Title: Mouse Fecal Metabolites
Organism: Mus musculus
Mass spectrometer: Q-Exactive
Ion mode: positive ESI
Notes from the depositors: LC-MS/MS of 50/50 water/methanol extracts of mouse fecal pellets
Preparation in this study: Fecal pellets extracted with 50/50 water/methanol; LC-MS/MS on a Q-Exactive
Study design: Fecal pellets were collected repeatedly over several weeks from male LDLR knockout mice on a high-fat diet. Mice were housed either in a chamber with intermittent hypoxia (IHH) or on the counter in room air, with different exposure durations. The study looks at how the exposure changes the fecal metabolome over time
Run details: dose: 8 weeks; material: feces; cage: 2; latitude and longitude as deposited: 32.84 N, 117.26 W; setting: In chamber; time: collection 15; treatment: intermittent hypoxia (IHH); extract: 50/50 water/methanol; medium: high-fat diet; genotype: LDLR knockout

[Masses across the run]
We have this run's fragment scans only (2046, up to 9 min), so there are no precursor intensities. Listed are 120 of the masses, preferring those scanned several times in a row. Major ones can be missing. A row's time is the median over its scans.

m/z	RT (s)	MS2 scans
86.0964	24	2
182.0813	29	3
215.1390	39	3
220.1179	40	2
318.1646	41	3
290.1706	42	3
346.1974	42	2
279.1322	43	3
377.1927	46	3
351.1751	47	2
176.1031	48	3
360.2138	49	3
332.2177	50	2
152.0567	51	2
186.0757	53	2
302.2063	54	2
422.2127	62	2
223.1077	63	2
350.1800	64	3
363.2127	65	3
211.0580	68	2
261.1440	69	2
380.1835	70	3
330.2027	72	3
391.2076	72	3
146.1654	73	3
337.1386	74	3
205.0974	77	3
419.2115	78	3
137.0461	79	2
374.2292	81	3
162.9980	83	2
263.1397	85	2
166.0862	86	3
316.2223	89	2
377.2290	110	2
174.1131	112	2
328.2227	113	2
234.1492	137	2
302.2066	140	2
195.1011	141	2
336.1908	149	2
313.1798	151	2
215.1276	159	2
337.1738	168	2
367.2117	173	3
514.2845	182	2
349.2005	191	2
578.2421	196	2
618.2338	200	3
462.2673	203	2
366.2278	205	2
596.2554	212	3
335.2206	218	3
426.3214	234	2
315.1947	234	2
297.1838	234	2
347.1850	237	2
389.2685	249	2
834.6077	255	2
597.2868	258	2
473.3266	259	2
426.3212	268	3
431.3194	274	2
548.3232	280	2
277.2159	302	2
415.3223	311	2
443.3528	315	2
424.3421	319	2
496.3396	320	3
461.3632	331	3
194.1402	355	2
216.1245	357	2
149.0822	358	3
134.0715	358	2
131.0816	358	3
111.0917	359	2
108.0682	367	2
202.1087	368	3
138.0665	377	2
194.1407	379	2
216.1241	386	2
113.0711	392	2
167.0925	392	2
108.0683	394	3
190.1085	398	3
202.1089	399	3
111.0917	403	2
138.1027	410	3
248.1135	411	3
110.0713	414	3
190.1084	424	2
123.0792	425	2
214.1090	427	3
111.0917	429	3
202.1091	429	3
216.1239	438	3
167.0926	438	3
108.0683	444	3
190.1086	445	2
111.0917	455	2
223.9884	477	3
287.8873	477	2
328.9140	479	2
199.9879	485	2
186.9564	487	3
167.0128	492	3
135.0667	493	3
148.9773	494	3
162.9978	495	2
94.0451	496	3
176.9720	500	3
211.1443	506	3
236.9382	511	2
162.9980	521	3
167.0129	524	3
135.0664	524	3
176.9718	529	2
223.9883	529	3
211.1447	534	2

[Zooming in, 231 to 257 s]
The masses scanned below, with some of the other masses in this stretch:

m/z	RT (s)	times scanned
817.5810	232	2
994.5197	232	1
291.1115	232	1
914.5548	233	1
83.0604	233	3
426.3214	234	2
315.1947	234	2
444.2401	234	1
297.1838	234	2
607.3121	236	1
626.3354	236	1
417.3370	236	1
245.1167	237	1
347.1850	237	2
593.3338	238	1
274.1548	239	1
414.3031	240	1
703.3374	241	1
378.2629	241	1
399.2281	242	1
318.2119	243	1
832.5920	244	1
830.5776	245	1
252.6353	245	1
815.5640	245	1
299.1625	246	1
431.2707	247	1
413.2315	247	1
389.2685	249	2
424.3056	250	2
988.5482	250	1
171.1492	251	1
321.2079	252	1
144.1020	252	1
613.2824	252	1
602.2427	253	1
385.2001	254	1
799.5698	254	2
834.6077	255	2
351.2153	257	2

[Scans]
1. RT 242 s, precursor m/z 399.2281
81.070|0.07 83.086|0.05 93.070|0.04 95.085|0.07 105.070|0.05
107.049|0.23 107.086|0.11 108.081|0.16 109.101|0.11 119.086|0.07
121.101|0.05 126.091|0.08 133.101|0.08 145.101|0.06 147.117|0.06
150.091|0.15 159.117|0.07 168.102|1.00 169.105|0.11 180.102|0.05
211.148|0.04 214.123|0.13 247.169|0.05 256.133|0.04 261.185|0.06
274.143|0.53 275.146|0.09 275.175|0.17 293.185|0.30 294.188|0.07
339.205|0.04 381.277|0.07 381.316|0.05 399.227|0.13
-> Ion C23H31N2O4+, likely [M+H]+ of C23H30N2O4; structure open. (p = 0.80).
Peaks:
- 399.227 = precursor
- 339.205 = C21H27N2O2+ loss of C2H4O2
- 293.185 = C16H25N2O3+ loss of C7H6O
- 275.175 = C16H23N2O2+ loss of C7H8O2
- 274.143 = C16H20NO3+ loss of C7H11NO
- 261.185 = C17H25O2+ loss of C6H6N2O2
- 256.133 = C16H18NO2+ loss of C7H13NO2
- 247.169 = C16H23O2+ loss of C7H8N2O2
- 214.123 = C14H16NO+ loss of C9H15NO3
- 211.148 = C16H19+ loss of C7H12N2O4
- 180.102 = C10H14NO2+
- 168.102 = C9H14NO2+
- 159.117 = C12H15+
- 150.091 = C9H12NO+
- 147.117 = C11H15+
- 145.101 = C11H13+
- 133.101 = C10H13+
- 126.091 = C7H12NO+
- 121.101 = C9H13+
- 119.086 = C9H11+
- 109.101 = C8H13+
- 108.081 = C7H10N+
- 107.086 = C8H11+
- 107.049 = C7H7O+
- 105.070 = C8H9+
- 95.085 = C7H11+
- 93.070 = C7H9+
- 83.086 = C6H11+
- 81.070 = C6H9+

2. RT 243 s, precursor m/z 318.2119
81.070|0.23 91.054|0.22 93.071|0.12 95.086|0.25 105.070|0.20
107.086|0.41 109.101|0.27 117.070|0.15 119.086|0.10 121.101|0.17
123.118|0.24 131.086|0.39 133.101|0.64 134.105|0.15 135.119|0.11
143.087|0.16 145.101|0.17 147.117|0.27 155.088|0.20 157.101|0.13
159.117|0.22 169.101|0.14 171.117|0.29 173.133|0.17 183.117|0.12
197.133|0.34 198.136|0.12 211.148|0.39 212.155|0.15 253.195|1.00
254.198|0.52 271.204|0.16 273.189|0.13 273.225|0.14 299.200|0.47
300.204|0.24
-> Best ion formula, uncertain: C20H29O3+. The selected precursor is its M+1 isotope peak. (p = 0.76)

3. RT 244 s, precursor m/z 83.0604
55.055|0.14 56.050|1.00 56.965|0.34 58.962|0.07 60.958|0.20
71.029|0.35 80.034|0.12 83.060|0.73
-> The ion is C4H7N2+. This scan alone may not settle the call.

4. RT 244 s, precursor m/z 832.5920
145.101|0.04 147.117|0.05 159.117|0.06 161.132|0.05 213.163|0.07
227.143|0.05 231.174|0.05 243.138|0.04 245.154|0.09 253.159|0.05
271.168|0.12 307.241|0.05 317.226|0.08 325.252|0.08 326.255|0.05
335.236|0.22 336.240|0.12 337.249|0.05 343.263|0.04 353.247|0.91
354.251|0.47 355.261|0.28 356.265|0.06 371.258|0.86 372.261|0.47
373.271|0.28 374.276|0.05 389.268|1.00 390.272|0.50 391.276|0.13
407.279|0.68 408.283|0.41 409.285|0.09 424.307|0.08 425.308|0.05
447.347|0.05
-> Small ions: 161.132 C12H17+, 159.117 C12H15+.

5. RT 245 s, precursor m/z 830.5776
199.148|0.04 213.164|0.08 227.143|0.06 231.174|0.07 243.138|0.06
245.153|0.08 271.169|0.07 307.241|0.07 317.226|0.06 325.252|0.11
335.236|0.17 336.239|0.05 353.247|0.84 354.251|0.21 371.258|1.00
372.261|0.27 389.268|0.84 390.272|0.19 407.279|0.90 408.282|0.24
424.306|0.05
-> [2M+NH4]+ of C24H38O5; best candidate, uncertain: 3-alpha-7-beta-12-keto, CC(CCC(=O)O)C1CCC2C3C(O)CC4CC(O)CCC4(C)C3CC(=O)C12C. (p = 0.52). Likely class: Steroids and steroid derivatives. Another ion of the same compound would help confirm this.
Peaks:
- 424.306 = C24H42NO5+
- 407.279 = C24H39O5+
- 389.268 = C24H37O4+
- 371.258 = C24H35O3+
- 353.247 = C24H33O2+
- 335.236 = C24H31O+
- 325.252 = C23H33O+
- 317.226 = C24H29+
- 307.241 = C23H31+
- 271.169 = C18H23O2+
- 245.153 = C16H21O2+
- 243.138 = C16H19O2+
- 231.174 = C16H23O+
- 227.143 = C16H19O+
- 213.164 = C16H21+
- 199.148 = C15H19+

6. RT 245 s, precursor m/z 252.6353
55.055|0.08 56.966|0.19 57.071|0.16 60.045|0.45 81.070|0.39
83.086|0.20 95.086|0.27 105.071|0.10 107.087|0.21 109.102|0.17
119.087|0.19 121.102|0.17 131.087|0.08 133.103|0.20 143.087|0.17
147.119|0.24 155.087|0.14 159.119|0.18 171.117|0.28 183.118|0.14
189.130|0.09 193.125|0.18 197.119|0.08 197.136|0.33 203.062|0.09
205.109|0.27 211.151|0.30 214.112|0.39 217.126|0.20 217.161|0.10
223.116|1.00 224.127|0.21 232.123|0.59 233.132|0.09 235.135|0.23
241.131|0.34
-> Not annotated.

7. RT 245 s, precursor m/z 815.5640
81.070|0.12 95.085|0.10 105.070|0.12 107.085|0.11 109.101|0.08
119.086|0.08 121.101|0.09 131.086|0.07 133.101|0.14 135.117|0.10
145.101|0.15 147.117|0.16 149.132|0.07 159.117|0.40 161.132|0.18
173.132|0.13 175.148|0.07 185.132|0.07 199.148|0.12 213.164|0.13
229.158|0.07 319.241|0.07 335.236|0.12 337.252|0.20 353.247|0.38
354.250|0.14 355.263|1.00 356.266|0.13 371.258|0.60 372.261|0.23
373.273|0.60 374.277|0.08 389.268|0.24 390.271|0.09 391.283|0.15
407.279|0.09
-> Best ion formula, uncertain: C48H77O10+. The selected precursor is its M+2 isotope peak. (p = 0.88)

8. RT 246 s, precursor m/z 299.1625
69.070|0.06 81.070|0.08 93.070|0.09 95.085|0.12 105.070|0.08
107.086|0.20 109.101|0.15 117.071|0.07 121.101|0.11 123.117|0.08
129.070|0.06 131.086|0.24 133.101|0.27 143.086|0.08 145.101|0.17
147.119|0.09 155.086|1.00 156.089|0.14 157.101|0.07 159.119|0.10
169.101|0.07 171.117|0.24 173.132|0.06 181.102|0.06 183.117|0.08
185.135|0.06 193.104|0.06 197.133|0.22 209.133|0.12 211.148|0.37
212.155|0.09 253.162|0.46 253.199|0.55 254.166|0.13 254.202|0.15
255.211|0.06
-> Small ions: 173.132 C13H17+, 171.117 C13H15+, 169.101 C13H13+, 157.101 C12H13+, 155.086 C12H11+, 145.101 C11H13+, 143.086 C11H11+, 133.101 C10H13+, 131.086 C10H11+, 129.070 C10H9+, 123.117 C9H15+, 121.101 C9H13+, 109.101 C8H13+, 107.086 C8H11+, 105.070 C8H9+, 95.085 C7H11+, 93.070 C7H9+, 81.070 C6H9+, 69.070 C5H9+.

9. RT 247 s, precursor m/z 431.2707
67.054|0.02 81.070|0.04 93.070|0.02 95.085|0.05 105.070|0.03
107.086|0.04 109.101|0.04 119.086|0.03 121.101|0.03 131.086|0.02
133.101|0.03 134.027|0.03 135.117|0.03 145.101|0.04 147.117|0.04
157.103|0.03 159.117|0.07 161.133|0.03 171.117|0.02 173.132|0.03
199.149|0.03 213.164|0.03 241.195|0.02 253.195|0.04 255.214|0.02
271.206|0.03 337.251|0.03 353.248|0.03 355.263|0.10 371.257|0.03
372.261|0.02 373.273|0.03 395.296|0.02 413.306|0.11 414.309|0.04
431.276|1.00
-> Neutral losses: HCl to 395.296. Small ions: 173.132 C13H17+, 171.117 C13H15+, 161.133 C12H17+, 159.117 C12H15+, 147.117 C11H15+, 145.101 C11H13+, 135.117 C10H15+, 133.101 C10H13+, 131.086 C10H11+, 121.101 C9H13+, 119.086 C9H11+, 109.101 C8H13+, 107.086 C8H11+, 105.070 C8H9+, 95.085 C7H11+, 93.070 C7H9+, 81.070 C6H9+, 67.054 C5H7+.

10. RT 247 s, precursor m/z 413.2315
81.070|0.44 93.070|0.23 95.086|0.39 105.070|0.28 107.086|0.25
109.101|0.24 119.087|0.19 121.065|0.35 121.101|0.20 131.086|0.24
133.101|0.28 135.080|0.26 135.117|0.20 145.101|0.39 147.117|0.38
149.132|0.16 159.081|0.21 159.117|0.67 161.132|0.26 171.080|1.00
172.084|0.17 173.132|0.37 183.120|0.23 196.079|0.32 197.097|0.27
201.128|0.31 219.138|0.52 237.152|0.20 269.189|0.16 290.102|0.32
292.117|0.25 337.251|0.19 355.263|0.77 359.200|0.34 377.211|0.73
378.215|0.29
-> Best ion formula, uncertain: C25H33O5+. (p = 0.78).
Peaks:
- 377.211 = C25H29O3+ loss of 2 H2O
- 359.200 = C25H27O2+ loss of 3 H2O
- 269.189 = C19H25O+ loss of C6H8O4
- 219.138 = C14H19O2+ loss of C11H14O3
- 201.128 = C14H17O+
- 197.097 = C14H13O+
- 173.132 = C13H17+
- 171.080 = C12H11O+
- 161.132 = C12H17+
- 159.117 = C12H15+
- 159.081 = C11H11O+
- 149.132 = C11H17+
- 147.117 = C11H15+
- 145.101 = C11H13+
- 135.117 = C10H15+
- 135.080 = C9H11O+
- 133.101 = C10H13+
- 131.086 = C10H11+
- 121.101 = C9H13+
- 121.065 = C8H9O+
- 109.101 = C8H13+
- 107.086 = C8H11+
- 105.070 = C8H9+
- 95.086 = C7H11+
- 93.070 = C7H9+
- 81.070 = C6H9+

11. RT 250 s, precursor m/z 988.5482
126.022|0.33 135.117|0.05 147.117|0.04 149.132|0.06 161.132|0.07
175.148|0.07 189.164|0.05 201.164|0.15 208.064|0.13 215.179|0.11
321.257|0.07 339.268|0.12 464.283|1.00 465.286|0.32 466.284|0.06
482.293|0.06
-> Small ions: 161.132 C12H17+, 149.132 C11H17+.

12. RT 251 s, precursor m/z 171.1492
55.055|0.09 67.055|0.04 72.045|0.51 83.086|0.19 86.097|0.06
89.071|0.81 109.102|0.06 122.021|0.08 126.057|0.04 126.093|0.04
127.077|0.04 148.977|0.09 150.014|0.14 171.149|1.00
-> [M+H]+ of C9H18N2O; best candidate, uncertain: 3-Cyclohexyl-1,1-dimethylurea, CN(C)C(=O)NC1CCCCC1. (p = 0.62).
Ranked candidates for C9H18N2O [M+H]+:
- 3-Cyclohexyl-1,1-dimethylurea, CN(C)C(=O)NC1CCCCC1, p=62%
- not listed, p=38%
Peaks:
- 171.149 = precursor
- 109.102 = C8H13+ loss of CH6N2O
- 89.071 = C3H9N2O+ loss of C6H10
- 86.097 = C5H12N+ loss of C4H7NO
- 83.086 = C6H11+ loss of C3H8N2O
- 72.045 = C3H6NO+ loss of C6H13N
- 67.055 = C5H7+ loss of C4H12N2O
- 55.055 = C4H7+ loss of C5H12N2O

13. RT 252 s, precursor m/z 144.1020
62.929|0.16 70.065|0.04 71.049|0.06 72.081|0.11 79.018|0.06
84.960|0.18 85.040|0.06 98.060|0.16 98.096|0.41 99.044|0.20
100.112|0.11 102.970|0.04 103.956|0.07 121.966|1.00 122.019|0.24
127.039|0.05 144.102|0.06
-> The ion is C7H14NO2+. Much of the strong signal is not assigned to this ion.

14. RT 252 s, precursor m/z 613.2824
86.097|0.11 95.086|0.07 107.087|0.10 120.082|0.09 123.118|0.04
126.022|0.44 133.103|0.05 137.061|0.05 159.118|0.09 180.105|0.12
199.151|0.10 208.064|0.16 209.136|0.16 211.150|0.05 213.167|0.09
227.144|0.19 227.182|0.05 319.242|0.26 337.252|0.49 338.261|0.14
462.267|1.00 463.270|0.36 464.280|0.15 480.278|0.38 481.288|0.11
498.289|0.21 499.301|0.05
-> Tentatively 3-Sulfocholyltaurine, CC(CCC(=O)NCCS(=O)(=O)O)C1CCC2C3C(O)CC4CC(OS(=O)(=O)O)CCC4(C)C3CC(O)C12C or a related isomer (C26H45NO10S2, [M+NH4]+). (p = 0.52).
Ranked candidates for C26H45NO10S2 [M+NH4]+:
- 3-Sulfocholyltaurine, CC(CCC(=O)NCCS(=O)(=O)O)C1CCC2C3C(O)CC4CC(OS(=O)(=O)O)CCC4(C)C3CC(O)C12C, p=28%
- CC(CCC(=O)NCCS(=O)(=O)O)C1CCC2C3C(OS(=O)(=O)O)CC4CC(O)CCC4(C)C3CC(O)C12C, p=14%
- CC(CCC(=O)NCCS(=O)(=O)O)C1CCC2C3C(O)CC4CC(O)CCC4(C)C3CC(OS(=O)(=O)O)C12C (in silico), p=3%
- not listed, p=55%
Peaks:
- 498.289 = C23H48NO6S2+ loss of C3HNO4
- 462.267 = C22H40NO9+ loss of C4H9NOS2
- 338.261 = C24H34O+•
- 227.182 = C14H27S+
- 227.144 = C16H19O+
- 213.167 = C13H25S+
- 211.150 = C13H23S+
- 209.136 = C13H21S+
- 208.064 = C7H14NO4S+
- 199.151 = C12H23S+
- 180.105 = C7H18NO2S+
- 126.022 = C2H8NO3S+
- 123.118 = C9H15+
- 107.087 = C8H11+
- 95.086 = C7H11+
- 86.097 = C5H12N+

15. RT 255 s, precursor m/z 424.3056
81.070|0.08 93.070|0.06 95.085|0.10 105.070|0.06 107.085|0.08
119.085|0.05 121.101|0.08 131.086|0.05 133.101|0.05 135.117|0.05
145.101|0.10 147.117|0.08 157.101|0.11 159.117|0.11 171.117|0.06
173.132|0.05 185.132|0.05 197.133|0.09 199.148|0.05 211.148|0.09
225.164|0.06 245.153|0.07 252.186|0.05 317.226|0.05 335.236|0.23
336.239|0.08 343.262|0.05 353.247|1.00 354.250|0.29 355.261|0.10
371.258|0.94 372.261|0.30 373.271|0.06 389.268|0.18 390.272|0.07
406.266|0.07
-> [M+NH4]+ of C24H38O5; probably 3-Dehydrocholic acid, CC(CCC(=O)O)C1CCC2C3C(O)CC4CC(=O)CCC4(C)C3CC(O)C12C or a near isomer. (p = 0.85).
Ranked candidates for C24H38O5 [M+NH4]+:
- 3-Dehydrocholic acid, CC(CCC(=O)O)C1CCC2C3C(O)CC4CC(=O)CCC4(C)C3CC(O)C12C, p=38%
- not listed, p=62%
Peaks:
- 389.268 = C24H37O4+ loss of H2O + NH3
- 371.258 = C24H35O3+ loss of 2 H2O + NH3
- 353.247 = C24H33O2+
- 343.262 = C23H35O2+
- 335.236 = C24H31O+
- 225.164 = C17H21+
- 211.148 = C16H19+
- 199.148 = C15H19+
- 197.133 = C15H17+
- 185.132 = C14H17+
- 173.132 = C13H17+
- 171.117 = C13H15+
- 159.117 = C12H15+
- 157.101 = C12H13+
- 147.117 = C11H15+
- 145.101 = C11H13+
- 135.117 = C10H15+
- 133.101 = C10H13+
- 131.086 = C10H11+
- 121.101 = C9H13+
- 119.085 = C9H11+
- 107.085 = C8H11+
- 105.070 = C8H9+
- 95.085 = C7H11+
- 93.070 = C7H9+
- 81.070 = C6H9+

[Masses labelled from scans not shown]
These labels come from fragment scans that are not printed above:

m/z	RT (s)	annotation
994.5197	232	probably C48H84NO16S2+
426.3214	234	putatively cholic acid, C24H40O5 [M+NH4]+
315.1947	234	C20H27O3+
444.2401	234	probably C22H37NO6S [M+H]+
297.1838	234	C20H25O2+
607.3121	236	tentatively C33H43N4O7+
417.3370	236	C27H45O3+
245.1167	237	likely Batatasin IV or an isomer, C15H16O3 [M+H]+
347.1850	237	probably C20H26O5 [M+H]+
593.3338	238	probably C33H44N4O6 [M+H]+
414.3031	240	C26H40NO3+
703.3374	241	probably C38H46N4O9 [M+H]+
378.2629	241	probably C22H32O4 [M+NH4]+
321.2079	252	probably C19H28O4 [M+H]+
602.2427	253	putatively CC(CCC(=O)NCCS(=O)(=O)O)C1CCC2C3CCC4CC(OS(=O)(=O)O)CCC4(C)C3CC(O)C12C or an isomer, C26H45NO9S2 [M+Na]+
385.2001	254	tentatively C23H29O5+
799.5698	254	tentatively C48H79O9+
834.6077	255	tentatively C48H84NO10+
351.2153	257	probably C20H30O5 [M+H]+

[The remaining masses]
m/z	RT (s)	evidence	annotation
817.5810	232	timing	probably [2M+H]+ of the molecule that gives 426.3214 (putatively cholic acid)
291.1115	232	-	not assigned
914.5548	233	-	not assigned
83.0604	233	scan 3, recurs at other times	probably C4H7N2+ (perhaps background, or a peak's tail)
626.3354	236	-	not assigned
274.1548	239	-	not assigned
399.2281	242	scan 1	probably C23H30N2O4 [M+H]+
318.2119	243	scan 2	perhaps an isotope peak of C20H29O3+
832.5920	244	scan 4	not assigned
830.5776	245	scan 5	tentatively 3-alpha-7-beta-12-keto, C24H38O5 [2M+NH4]+
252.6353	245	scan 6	not assigned
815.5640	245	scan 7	perhaps an isotope peak of C48H77O10+
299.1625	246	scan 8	not assigned
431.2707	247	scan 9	not assigned
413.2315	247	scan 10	tentatively C25H33O5+
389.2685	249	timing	probably [M+H-H2O]+ of the molecule that gives 424.3056 (likely 3-Dehydrocholic acid or an isomer)
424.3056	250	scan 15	likely 3-Dehydrocholic acid or an isomer, C24H38O5 [M+NH4]+
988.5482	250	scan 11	not assigned
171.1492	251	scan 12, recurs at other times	tentatively 3-Cyclohexyl-1,1-dimethylurea, C9H18N2O [M+H]+ (perhaps background, or a peak's tail)
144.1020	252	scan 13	probably C7H14NO2+ (the spectrum may be mixed)
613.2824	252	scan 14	tentatively 3-Sulfocholyltaurine or an isomer, C26H45NO10S2 [M+NH4]+

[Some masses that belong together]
- At 234 s, 2 masses probably come from one molecule, putatively cholic acid (C24H40O5): 426.3214 [M+NH4]+ and 817.5810 [2M+H]+.
- At 250 s, 2 masses probably come from one molecule, likely 3-Dehydrocholic acid or an isomer (C24H38O5): 424.3056 [M+NH4]+ and 389.2685 [M+H-H2O]+.